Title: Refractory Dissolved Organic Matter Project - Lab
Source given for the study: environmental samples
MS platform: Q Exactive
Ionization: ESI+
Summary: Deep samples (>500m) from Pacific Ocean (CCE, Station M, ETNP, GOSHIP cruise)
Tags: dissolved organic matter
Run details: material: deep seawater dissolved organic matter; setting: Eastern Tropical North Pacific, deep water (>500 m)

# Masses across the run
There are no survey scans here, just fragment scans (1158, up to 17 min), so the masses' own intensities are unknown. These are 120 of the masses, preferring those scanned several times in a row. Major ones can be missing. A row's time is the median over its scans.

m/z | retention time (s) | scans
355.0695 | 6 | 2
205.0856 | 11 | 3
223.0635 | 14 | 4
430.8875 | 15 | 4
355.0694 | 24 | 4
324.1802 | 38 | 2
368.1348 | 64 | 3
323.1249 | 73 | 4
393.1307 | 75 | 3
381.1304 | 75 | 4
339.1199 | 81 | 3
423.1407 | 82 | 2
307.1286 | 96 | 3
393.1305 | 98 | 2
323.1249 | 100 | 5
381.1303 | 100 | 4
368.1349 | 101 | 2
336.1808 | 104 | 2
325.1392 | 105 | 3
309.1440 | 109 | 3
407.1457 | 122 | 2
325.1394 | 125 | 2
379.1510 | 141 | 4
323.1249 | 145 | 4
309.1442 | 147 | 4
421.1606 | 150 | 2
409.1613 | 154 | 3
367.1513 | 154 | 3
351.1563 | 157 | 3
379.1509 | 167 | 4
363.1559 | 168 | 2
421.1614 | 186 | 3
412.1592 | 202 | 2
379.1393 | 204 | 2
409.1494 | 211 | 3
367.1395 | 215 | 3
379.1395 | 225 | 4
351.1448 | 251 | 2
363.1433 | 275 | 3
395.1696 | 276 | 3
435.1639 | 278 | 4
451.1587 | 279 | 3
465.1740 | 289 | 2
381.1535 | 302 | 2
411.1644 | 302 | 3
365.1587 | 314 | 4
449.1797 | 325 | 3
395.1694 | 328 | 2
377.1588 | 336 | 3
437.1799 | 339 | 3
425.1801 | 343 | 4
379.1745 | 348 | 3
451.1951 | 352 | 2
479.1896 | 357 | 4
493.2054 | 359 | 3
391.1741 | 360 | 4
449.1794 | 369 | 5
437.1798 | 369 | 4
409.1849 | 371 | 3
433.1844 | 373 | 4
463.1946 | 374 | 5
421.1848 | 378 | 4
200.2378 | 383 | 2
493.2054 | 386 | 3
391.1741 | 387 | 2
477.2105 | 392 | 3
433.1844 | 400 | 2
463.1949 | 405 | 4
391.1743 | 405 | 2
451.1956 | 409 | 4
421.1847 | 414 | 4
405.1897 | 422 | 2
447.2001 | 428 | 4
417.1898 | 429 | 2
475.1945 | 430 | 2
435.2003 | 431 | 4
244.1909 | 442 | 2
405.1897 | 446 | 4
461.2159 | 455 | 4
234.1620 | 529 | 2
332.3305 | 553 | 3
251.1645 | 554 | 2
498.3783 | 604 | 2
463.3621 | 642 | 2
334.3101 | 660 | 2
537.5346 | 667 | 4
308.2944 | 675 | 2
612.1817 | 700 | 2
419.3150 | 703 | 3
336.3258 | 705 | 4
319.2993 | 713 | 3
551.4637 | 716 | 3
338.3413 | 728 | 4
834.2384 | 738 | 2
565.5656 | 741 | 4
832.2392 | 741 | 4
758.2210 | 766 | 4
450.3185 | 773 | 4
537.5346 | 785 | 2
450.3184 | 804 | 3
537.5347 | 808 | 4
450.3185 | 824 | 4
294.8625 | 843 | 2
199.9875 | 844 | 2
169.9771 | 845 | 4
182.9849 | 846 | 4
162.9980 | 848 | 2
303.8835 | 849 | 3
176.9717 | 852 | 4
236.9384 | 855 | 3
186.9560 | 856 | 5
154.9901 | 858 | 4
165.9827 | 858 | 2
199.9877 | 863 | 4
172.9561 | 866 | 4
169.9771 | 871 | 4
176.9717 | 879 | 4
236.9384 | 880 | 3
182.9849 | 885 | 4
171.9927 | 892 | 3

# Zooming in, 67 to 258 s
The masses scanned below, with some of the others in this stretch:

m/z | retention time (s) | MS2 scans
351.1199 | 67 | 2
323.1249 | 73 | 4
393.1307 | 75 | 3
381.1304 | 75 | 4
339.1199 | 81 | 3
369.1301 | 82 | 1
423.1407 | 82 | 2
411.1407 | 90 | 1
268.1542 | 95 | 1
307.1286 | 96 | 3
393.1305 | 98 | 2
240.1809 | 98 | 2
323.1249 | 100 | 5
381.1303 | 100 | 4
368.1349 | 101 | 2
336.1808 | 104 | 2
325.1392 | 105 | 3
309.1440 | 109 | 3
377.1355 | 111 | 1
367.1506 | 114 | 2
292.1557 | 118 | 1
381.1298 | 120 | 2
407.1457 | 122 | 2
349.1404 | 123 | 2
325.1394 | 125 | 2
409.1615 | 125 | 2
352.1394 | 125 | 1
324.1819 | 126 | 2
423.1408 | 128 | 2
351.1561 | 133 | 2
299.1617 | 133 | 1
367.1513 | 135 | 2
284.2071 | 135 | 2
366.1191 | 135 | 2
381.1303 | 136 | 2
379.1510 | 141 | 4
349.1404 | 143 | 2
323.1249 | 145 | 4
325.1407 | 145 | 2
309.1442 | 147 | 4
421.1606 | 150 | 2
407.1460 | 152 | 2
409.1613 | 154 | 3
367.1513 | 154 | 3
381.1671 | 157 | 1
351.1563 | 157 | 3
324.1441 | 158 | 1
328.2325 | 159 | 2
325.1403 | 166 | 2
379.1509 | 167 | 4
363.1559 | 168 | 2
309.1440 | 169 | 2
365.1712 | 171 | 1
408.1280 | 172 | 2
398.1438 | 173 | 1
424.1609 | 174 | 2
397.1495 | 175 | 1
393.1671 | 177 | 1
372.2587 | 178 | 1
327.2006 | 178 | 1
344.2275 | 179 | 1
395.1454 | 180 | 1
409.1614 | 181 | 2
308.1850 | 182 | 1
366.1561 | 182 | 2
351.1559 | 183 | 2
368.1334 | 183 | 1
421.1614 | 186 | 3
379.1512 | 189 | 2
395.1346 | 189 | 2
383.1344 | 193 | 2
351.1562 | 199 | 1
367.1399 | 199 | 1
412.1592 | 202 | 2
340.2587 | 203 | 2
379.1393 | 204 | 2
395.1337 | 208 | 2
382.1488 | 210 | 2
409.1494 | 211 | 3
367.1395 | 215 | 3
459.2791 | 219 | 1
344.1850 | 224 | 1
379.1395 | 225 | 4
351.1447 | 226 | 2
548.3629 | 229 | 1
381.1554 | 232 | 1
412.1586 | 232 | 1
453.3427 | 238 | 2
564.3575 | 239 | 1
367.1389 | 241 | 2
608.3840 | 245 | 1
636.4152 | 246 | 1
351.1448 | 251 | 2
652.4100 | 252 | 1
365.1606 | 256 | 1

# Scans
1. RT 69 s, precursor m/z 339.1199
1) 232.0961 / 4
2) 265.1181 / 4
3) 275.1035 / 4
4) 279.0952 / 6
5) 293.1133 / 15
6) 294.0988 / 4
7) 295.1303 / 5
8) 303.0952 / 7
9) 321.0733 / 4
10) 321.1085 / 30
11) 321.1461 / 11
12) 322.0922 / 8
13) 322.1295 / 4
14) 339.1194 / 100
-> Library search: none. Formula: undetermined. Neutral losses: NH3 to 322.0922, H2O to 321.1085, CO2 to 295.1303, CH2O2 to 293.1133.

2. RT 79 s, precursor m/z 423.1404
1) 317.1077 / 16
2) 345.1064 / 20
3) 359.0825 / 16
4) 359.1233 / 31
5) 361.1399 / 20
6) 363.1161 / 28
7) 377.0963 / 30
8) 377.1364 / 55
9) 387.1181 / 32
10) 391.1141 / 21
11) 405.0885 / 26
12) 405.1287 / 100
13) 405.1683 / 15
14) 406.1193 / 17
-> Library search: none. Formula: undetermined. Neutral losses: H2O to 405.1287, CH4O to 391.1141, 2 H2O to 387.1181, CH2O2 + H2O to 359.1233.

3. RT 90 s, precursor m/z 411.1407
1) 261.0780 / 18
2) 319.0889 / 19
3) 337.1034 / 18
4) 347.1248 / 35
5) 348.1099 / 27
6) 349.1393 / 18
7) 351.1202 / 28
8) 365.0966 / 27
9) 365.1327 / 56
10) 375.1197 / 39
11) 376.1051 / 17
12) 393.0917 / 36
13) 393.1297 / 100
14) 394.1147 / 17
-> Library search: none. Formula: undetermined. Neutral losses: H2O to 393.1297, 2 H2O to 375.1197, CH2O2 + H2O to 347.1248.

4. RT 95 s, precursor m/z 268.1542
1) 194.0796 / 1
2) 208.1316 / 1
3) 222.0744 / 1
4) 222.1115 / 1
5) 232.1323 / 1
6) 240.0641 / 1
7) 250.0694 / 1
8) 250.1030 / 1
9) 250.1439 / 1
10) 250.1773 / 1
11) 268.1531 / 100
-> Tentative composition C14H22NO4+.

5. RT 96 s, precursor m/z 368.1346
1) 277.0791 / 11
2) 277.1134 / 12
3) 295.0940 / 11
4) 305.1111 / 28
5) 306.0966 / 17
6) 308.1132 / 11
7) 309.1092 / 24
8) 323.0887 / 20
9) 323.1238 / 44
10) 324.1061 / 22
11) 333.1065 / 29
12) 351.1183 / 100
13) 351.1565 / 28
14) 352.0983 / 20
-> Likely metal adduct ion.

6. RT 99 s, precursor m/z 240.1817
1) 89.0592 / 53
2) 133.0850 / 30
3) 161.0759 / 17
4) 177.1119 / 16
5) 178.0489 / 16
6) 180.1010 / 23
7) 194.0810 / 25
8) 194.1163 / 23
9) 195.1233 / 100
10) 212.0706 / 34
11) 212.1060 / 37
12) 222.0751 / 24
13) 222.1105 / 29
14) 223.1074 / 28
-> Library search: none. Formula: undetermined. Neutral losses: C2H7N to 195.1233.

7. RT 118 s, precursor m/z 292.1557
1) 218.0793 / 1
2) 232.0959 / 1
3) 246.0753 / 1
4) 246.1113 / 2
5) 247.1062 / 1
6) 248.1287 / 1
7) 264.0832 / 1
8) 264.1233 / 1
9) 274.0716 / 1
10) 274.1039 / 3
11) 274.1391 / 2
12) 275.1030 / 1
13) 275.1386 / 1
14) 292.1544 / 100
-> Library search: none. Formula: undetermined. Neutral losses: C2H4 to 264.1233.

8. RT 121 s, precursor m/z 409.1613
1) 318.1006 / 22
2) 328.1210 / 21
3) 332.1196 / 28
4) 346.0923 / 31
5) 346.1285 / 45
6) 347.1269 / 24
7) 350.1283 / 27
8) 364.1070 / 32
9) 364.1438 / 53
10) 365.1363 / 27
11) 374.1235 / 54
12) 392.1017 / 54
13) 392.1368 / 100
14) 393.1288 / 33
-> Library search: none. Formula: undetermined. Neutral losses: H2O + NH3 to 374.1235.

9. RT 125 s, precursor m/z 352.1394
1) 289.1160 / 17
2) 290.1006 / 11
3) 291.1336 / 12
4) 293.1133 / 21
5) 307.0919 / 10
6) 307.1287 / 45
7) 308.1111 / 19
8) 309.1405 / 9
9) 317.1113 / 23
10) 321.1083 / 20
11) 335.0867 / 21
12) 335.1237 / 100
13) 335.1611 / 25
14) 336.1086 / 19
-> Likely metal adduct ion.

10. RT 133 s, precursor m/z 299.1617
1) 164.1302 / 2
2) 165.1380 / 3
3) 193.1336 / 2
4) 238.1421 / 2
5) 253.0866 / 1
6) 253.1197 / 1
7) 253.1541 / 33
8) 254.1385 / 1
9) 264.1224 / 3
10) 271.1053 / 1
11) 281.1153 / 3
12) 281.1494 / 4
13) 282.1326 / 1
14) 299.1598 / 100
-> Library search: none. Formula: undetermined. Neutral losses: H2O to 281.1494. Fragments with one fitting formula: 165.1380 C10H17N2+.

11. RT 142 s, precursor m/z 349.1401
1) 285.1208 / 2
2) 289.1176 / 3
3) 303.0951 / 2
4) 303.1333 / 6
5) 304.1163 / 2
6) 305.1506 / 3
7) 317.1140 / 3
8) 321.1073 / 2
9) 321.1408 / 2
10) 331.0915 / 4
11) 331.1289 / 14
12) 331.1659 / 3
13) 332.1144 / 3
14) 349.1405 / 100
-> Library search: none. Formula: undetermined. Neutral losses: H2O to 331.1289, CH4O to 317.1140, CH2O2 to 303.1333, C2H4O2 to 289.1176.

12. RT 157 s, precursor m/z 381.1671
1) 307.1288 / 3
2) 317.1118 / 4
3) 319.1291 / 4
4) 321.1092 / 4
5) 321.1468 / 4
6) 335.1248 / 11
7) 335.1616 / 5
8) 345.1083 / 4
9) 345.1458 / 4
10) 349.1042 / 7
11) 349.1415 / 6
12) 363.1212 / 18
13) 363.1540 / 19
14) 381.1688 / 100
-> Likely metal adduct ion.

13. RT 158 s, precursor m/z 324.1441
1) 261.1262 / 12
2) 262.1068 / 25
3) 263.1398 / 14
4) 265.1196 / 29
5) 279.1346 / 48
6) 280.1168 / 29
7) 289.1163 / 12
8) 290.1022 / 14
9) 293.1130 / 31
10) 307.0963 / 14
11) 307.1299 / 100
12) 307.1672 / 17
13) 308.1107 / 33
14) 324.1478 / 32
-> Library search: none. Formula: undetermined.

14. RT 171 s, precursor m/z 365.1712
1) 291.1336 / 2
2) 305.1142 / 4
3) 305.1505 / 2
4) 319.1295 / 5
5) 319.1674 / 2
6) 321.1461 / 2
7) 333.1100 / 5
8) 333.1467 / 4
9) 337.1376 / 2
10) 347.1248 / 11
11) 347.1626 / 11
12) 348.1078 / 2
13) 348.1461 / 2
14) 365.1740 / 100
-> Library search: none. Formula: undetermined. Neutral losses: C2H6O to 319.1295, C2H4O2 to 305.1505.

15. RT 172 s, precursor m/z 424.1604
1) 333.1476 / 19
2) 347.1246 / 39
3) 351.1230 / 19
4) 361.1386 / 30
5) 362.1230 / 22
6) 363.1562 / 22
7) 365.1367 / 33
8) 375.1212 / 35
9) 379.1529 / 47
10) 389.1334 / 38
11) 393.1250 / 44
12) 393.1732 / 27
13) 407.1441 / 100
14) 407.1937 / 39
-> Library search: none. Formula: undetermined.

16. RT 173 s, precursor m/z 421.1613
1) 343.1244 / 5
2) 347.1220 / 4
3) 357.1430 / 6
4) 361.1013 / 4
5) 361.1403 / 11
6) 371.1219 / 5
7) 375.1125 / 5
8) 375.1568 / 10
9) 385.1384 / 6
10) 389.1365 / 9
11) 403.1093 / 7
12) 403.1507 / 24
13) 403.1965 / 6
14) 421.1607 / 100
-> Tentative composition C23H26NaO6+. A better scan would help confirm this.

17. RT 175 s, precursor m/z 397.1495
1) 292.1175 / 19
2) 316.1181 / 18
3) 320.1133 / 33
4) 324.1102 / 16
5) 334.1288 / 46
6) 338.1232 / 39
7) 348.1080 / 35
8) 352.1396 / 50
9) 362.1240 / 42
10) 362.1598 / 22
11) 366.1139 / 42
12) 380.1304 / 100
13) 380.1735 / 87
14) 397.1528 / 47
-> Likely metal adduct ion. A better scan would help confirm this.

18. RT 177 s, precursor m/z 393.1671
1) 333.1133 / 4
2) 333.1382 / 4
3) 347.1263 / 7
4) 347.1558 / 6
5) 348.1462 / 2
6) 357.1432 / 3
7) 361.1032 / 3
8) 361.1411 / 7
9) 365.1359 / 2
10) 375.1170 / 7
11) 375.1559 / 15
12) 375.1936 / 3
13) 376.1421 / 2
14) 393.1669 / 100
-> Tentative composition C22H26NaO5+. A better scan would help confirm this.

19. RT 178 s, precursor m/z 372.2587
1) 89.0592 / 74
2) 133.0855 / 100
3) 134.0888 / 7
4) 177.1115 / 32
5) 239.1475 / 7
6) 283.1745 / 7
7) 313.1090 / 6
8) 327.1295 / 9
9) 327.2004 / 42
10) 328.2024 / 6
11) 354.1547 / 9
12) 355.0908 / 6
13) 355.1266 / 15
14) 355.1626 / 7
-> Likely formula C16H34O8 ([M+NH4]+, ion C16H38NO8+). Class: Organooxygen compounds.
Assigned peaks:
  89.0592: C4H9O2+
  133.0855: C6H13O3+
  177.1115: C8H17O4+
  239.1475: C10H23O6+
  283.1745: C12H27O7+
  327.2004: C14H31O8+

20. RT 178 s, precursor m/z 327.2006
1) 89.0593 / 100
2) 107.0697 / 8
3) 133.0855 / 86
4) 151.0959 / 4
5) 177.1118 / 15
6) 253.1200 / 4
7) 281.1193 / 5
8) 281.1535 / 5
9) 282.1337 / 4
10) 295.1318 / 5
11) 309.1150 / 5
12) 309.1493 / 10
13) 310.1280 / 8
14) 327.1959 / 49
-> Likely heptaethylene glycol, OCCOCCOCCOCCOCCOCCOCCO (C14H30O8, [M+H]+).
Possible structures for C14H30O8 [M+H]+ (probability):
  84% heptaethylene glycol, OCCOCCOCCOCCOCCOCCOCCO
  16% none of these
Assigned peaks:
  89.0593: C4H9O2+
  107.0697: C4H11O3+
  133.0855: C6H13O3+
  177.1118: C8H17O4+

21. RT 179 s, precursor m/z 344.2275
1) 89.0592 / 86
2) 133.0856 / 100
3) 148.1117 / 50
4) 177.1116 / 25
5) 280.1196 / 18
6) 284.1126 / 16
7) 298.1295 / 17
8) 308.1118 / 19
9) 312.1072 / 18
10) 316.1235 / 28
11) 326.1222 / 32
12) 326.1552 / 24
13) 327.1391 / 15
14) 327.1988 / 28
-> Appears at about the same time as scan 20, and the two masses fit one molecule, C14H30O8, as [M+H]+ there and [M+NH4]+ here. The ion is then C14H34NO8+.

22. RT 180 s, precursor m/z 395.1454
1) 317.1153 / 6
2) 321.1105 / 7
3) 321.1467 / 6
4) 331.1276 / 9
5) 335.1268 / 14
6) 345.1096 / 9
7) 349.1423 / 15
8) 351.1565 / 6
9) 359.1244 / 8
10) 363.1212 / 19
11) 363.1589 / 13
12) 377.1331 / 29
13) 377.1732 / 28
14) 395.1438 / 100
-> Tentative composition C21H24NaO6+. A better scan would help confirm this.

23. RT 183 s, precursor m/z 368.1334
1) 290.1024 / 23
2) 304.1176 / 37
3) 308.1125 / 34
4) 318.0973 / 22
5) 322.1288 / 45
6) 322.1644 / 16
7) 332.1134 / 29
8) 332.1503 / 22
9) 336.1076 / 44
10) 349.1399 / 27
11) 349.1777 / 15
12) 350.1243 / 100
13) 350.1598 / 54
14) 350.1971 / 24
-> Likely metal adduct ion. A better scan would help confirm this.

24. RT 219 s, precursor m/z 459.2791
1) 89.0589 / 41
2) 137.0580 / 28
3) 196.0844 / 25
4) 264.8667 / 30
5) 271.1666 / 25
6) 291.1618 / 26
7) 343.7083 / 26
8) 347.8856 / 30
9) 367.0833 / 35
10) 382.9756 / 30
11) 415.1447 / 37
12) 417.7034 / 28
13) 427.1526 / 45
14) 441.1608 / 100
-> Tentative composition C20H43O11+.

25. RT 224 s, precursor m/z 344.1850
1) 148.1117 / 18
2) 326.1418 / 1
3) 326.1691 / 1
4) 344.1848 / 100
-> Ion formula C20H26NO4+; adduct and structure open.
Assigned peaks:
  148.1117: C10H14N+
  344.1848: C20H26NO4+ (precursor)

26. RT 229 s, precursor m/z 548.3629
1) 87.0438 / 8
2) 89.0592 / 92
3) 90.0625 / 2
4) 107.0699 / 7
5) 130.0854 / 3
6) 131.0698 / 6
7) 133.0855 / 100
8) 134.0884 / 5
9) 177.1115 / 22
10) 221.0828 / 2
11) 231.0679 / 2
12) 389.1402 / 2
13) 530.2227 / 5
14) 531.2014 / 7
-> Likely formula C24H50O12 ([M+NH4]+, ion C24H54NO12+). Class: Organooxygen compounds.
Possible structures for C24H50O12 [M+NH4]+ (probability):
  13% CCOCCOCCOCCOCCOCCOCCOCCOCCOCCOCCOCCO (in silico)
  87% none of these
Assigned peaks:
  87.0438: C4H7O2+
  89.0592: C4H9O2+
  107.0699: C4H11O3+
  131.0698: C6H11O3+
  133.0855: C6H13O3+
  177.1115: C8H17O4+

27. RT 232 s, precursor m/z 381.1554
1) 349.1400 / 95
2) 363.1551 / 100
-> Tentative composition C19H25O8+. A better scan would help confirm this.

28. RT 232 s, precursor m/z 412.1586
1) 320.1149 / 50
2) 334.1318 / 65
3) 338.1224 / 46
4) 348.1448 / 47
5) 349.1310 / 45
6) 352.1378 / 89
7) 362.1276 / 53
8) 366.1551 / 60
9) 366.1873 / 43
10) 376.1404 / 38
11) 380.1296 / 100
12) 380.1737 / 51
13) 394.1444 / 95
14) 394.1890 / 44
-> Tentative composition C19H26NO9+. This ion alone may not settle the call.

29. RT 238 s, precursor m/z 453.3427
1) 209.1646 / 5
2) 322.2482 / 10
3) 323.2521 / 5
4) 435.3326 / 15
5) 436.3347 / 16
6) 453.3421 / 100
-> Ion formula C24H45N4O4+; adduct and structure open.
Assigned peaks:
  209.1646: C12H21N2O+
  322.2482: C18H32N3O2+
  435.3326: C24H43N4O3+
  453.3421: C24H45N4O4+ (precursor)

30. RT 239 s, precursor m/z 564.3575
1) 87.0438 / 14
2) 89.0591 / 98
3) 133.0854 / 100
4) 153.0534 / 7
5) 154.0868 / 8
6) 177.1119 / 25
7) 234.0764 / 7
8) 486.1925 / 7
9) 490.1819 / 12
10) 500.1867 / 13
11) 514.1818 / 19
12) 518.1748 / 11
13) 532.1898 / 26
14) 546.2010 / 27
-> Likely dodecaethylene glycol, OCCOCCOCCOCCOCCOCCOCCOCCOCCOCCOCCOCCO (C24H50O13, [M+NH4]+). Class: Organooxygen compounds.
Possible structures for C24H50O13 [M+NH4]+ (probability):
  83% dodecaethylene glycol, OCCOCCOCCOCCOCCOCCOCCOCCOCCOCCOCCOCCO
  4% COC(COCCOCCOCCOCCOCCOCCOCCOCCOCCOCCO)OC
  13% none of these
Assigned peaks:
  87.0438: C4H7O2+
  89.0591: C4H9O2+
  133.0854: C6H13O3+
  153.0534: C8H9O3+
  177.1119: C8H17O4+

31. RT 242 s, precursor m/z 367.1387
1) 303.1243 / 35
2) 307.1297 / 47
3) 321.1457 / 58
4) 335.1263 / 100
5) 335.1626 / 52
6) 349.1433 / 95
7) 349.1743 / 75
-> Likely metal adduct ion.

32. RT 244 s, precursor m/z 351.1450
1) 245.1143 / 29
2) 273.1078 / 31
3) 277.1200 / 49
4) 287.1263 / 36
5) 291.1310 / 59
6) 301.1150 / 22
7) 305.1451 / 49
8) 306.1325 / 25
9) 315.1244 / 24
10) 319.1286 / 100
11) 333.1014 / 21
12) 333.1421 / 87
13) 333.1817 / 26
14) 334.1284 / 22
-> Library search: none. Formula: undetermined. Neutral losses: 2 H2O to 315.1244.

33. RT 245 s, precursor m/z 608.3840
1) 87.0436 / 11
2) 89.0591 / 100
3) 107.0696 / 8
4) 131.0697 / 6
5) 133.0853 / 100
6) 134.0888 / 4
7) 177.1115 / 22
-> HO-PEG13-OH, OCCOCCOCCOCCOCCOCCOCCOCCOCCOCCOCCOCCOCCO; C26H54O14, [M+NH4]+. No standard was run. Class: Organooxygen compounds.
Possible structures for C26H54O14 [M+NH4]+ (probability):
  97% HO-PEG13-OH, OCCOCCOCCOCCOCCOCCOCCOCCOCCOCCOCCOCCOCCO
  3% none of these
Assigned peaks:
  87.0436: C4H7O2+
  89.0591: C4H9O2+
  107.0696: C4H11O3+
  131.0697: C6H11O3+
  133.0853: C6H13O3+
  177.1115: C8H17O4+

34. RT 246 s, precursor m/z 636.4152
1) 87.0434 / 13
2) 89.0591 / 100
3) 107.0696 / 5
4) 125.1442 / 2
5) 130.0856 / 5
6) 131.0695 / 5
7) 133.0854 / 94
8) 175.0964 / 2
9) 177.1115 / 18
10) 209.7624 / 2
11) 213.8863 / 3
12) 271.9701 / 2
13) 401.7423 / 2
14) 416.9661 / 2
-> Likely formula C28H58O14 ([M+NH4]+, ion C28H62NO14+). Class: Organooxygen compounds.
Possible structures for C28H58O14 [M+NH4]+ (probability):
  19% CCOCCOCCOCCOCCOCCOCCOCCOCCOCCOCCOCCOCCOCCO
  13% OCCOCCOCCOCCOCCOCCOCCCCOCCOCCOCCOCCOCCOCCO (in silico)
  68% none of these
Assigned peaks:
  87.0434: C4H7O2+
  89.0591: C4H9O2+
  107.0696: C4H11O3+
  131.0695: C6H11O3+
  133.0854: C6H13O3+
  177.1115: C8H17O4+

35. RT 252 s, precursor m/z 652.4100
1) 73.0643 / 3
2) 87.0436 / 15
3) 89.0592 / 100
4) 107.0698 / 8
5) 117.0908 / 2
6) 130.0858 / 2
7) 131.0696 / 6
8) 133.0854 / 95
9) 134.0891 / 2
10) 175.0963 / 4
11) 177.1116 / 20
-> Tentative: HO-PEG14-OH (C28H58O15, [M+NH4]+), OCCOCCOCCOCCOCCOCCOCCOCCOCCOCCOCCOCCOCCOCCO, or a close isomer.
Assigned peaks:
  73.0643: C4H9O+
  87.0436: C4H7O2+
  89.0592: C4H9O2+
  117.0908: C6H13O2+
  131.0696: C6H11O3+
  133.0854: C6H13O3+
  175.0963: C8H15O4+
  177.1116: C8H17O4+

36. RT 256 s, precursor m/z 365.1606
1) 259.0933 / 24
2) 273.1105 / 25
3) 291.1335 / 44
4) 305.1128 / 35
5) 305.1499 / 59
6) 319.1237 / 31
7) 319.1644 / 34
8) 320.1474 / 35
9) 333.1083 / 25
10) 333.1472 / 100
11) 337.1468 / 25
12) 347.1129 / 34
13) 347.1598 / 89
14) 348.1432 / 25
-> Likely metal adduct ion.

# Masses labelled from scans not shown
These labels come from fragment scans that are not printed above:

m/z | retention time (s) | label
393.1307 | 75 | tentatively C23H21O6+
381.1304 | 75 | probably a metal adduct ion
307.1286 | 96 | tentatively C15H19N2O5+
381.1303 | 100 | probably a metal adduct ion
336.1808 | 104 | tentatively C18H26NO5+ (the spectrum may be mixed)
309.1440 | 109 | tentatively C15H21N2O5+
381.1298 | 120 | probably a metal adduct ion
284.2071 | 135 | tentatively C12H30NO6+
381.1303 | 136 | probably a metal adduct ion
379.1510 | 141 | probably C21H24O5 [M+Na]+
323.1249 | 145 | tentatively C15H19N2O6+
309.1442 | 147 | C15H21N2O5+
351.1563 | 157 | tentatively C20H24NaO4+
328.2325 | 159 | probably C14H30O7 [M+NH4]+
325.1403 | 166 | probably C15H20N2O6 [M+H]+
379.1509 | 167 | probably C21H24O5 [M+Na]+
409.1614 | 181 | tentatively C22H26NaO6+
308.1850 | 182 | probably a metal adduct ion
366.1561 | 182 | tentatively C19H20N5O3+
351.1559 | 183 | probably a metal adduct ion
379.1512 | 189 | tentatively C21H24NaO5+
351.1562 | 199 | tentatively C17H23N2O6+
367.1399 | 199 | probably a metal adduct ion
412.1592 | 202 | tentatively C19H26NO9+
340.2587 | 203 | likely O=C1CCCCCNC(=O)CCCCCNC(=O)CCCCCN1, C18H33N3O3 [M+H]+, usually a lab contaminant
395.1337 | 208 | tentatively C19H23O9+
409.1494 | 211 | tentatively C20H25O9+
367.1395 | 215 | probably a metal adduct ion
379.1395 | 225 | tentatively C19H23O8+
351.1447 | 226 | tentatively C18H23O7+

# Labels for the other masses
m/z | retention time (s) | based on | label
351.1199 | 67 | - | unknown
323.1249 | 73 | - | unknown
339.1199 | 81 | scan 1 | unknown
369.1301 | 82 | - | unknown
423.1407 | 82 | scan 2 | unknown
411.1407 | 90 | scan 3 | unknown
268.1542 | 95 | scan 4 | tentatively C14H22NO4+
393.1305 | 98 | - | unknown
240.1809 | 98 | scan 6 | unknown
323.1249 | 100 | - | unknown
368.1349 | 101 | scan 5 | probably a metal adduct ion
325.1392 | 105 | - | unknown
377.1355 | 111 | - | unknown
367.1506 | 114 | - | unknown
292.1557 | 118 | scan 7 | unknown
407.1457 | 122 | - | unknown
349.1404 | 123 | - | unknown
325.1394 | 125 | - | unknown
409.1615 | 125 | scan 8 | unknown
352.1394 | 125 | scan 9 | probably a metal adduct ion
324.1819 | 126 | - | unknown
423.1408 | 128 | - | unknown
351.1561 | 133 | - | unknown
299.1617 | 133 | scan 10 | unknown
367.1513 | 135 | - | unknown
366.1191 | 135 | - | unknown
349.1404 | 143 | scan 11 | unknown
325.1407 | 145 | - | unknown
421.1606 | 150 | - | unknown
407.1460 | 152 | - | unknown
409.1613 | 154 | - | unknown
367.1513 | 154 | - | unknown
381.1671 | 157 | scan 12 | probably a metal adduct ion
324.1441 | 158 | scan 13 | unknown
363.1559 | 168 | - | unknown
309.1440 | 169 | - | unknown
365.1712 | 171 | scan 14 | unknown
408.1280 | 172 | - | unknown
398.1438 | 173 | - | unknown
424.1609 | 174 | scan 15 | unknown
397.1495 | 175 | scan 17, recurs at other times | probably a metal adduct ion (perhaps background, or a peak's tail)
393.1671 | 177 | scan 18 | tentatively C22H26NaO5+
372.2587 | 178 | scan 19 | probably C16H34O8 [M+NH4]+
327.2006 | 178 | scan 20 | likely heptaethylene glycol, C14H30O8 [M+H]+, usually a lab contaminant
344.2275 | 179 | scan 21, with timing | probably [M+NH4]+ of the molecule that gives 327.2006 (likely heptaethylene glycol), usually a lab contaminant
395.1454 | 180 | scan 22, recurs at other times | tentatively C21H24NaO6+ (perhaps background, or a peak's tail)
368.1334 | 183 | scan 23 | probably a metal adduct ion
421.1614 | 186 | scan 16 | tentatively C23H26NaO6+
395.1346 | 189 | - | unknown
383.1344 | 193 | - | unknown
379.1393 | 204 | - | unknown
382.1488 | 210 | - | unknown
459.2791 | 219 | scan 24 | tentatively C20H43O11+
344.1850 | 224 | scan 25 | C20H26NO4+
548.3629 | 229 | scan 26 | probably C24H50O12 [M+NH4]+
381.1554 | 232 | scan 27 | tentatively C19H25O8+
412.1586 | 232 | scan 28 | tentatively C19H26NO9+
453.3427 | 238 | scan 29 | C24H45N4O4+
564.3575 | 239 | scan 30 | likely dodecaethylene glycol, C24H50O13 [M+NH4]+, usually a lab contaminant
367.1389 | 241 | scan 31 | probably a metal adduct ion
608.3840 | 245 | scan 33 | HO-PEG13-OH, C26H54O14 [M+NH4]+, usually a lab contaminant
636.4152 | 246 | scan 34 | probably C28H58O14 [M+NH4]+
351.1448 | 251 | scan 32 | unknown
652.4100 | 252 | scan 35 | tentatively HO-PEG14-OH or an isomer, C28H58O15 [M+NH4]+, usually a lab contaminant
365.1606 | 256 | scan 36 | probably a metal adduct ion

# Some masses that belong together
- At 178 s, 2 masses probably come from one molecule, likely heptaethylene glycol (C14H30O8), usually a lab contaminant: 327.2006 [M+H]+ and 344.2275 [M+NH4]+.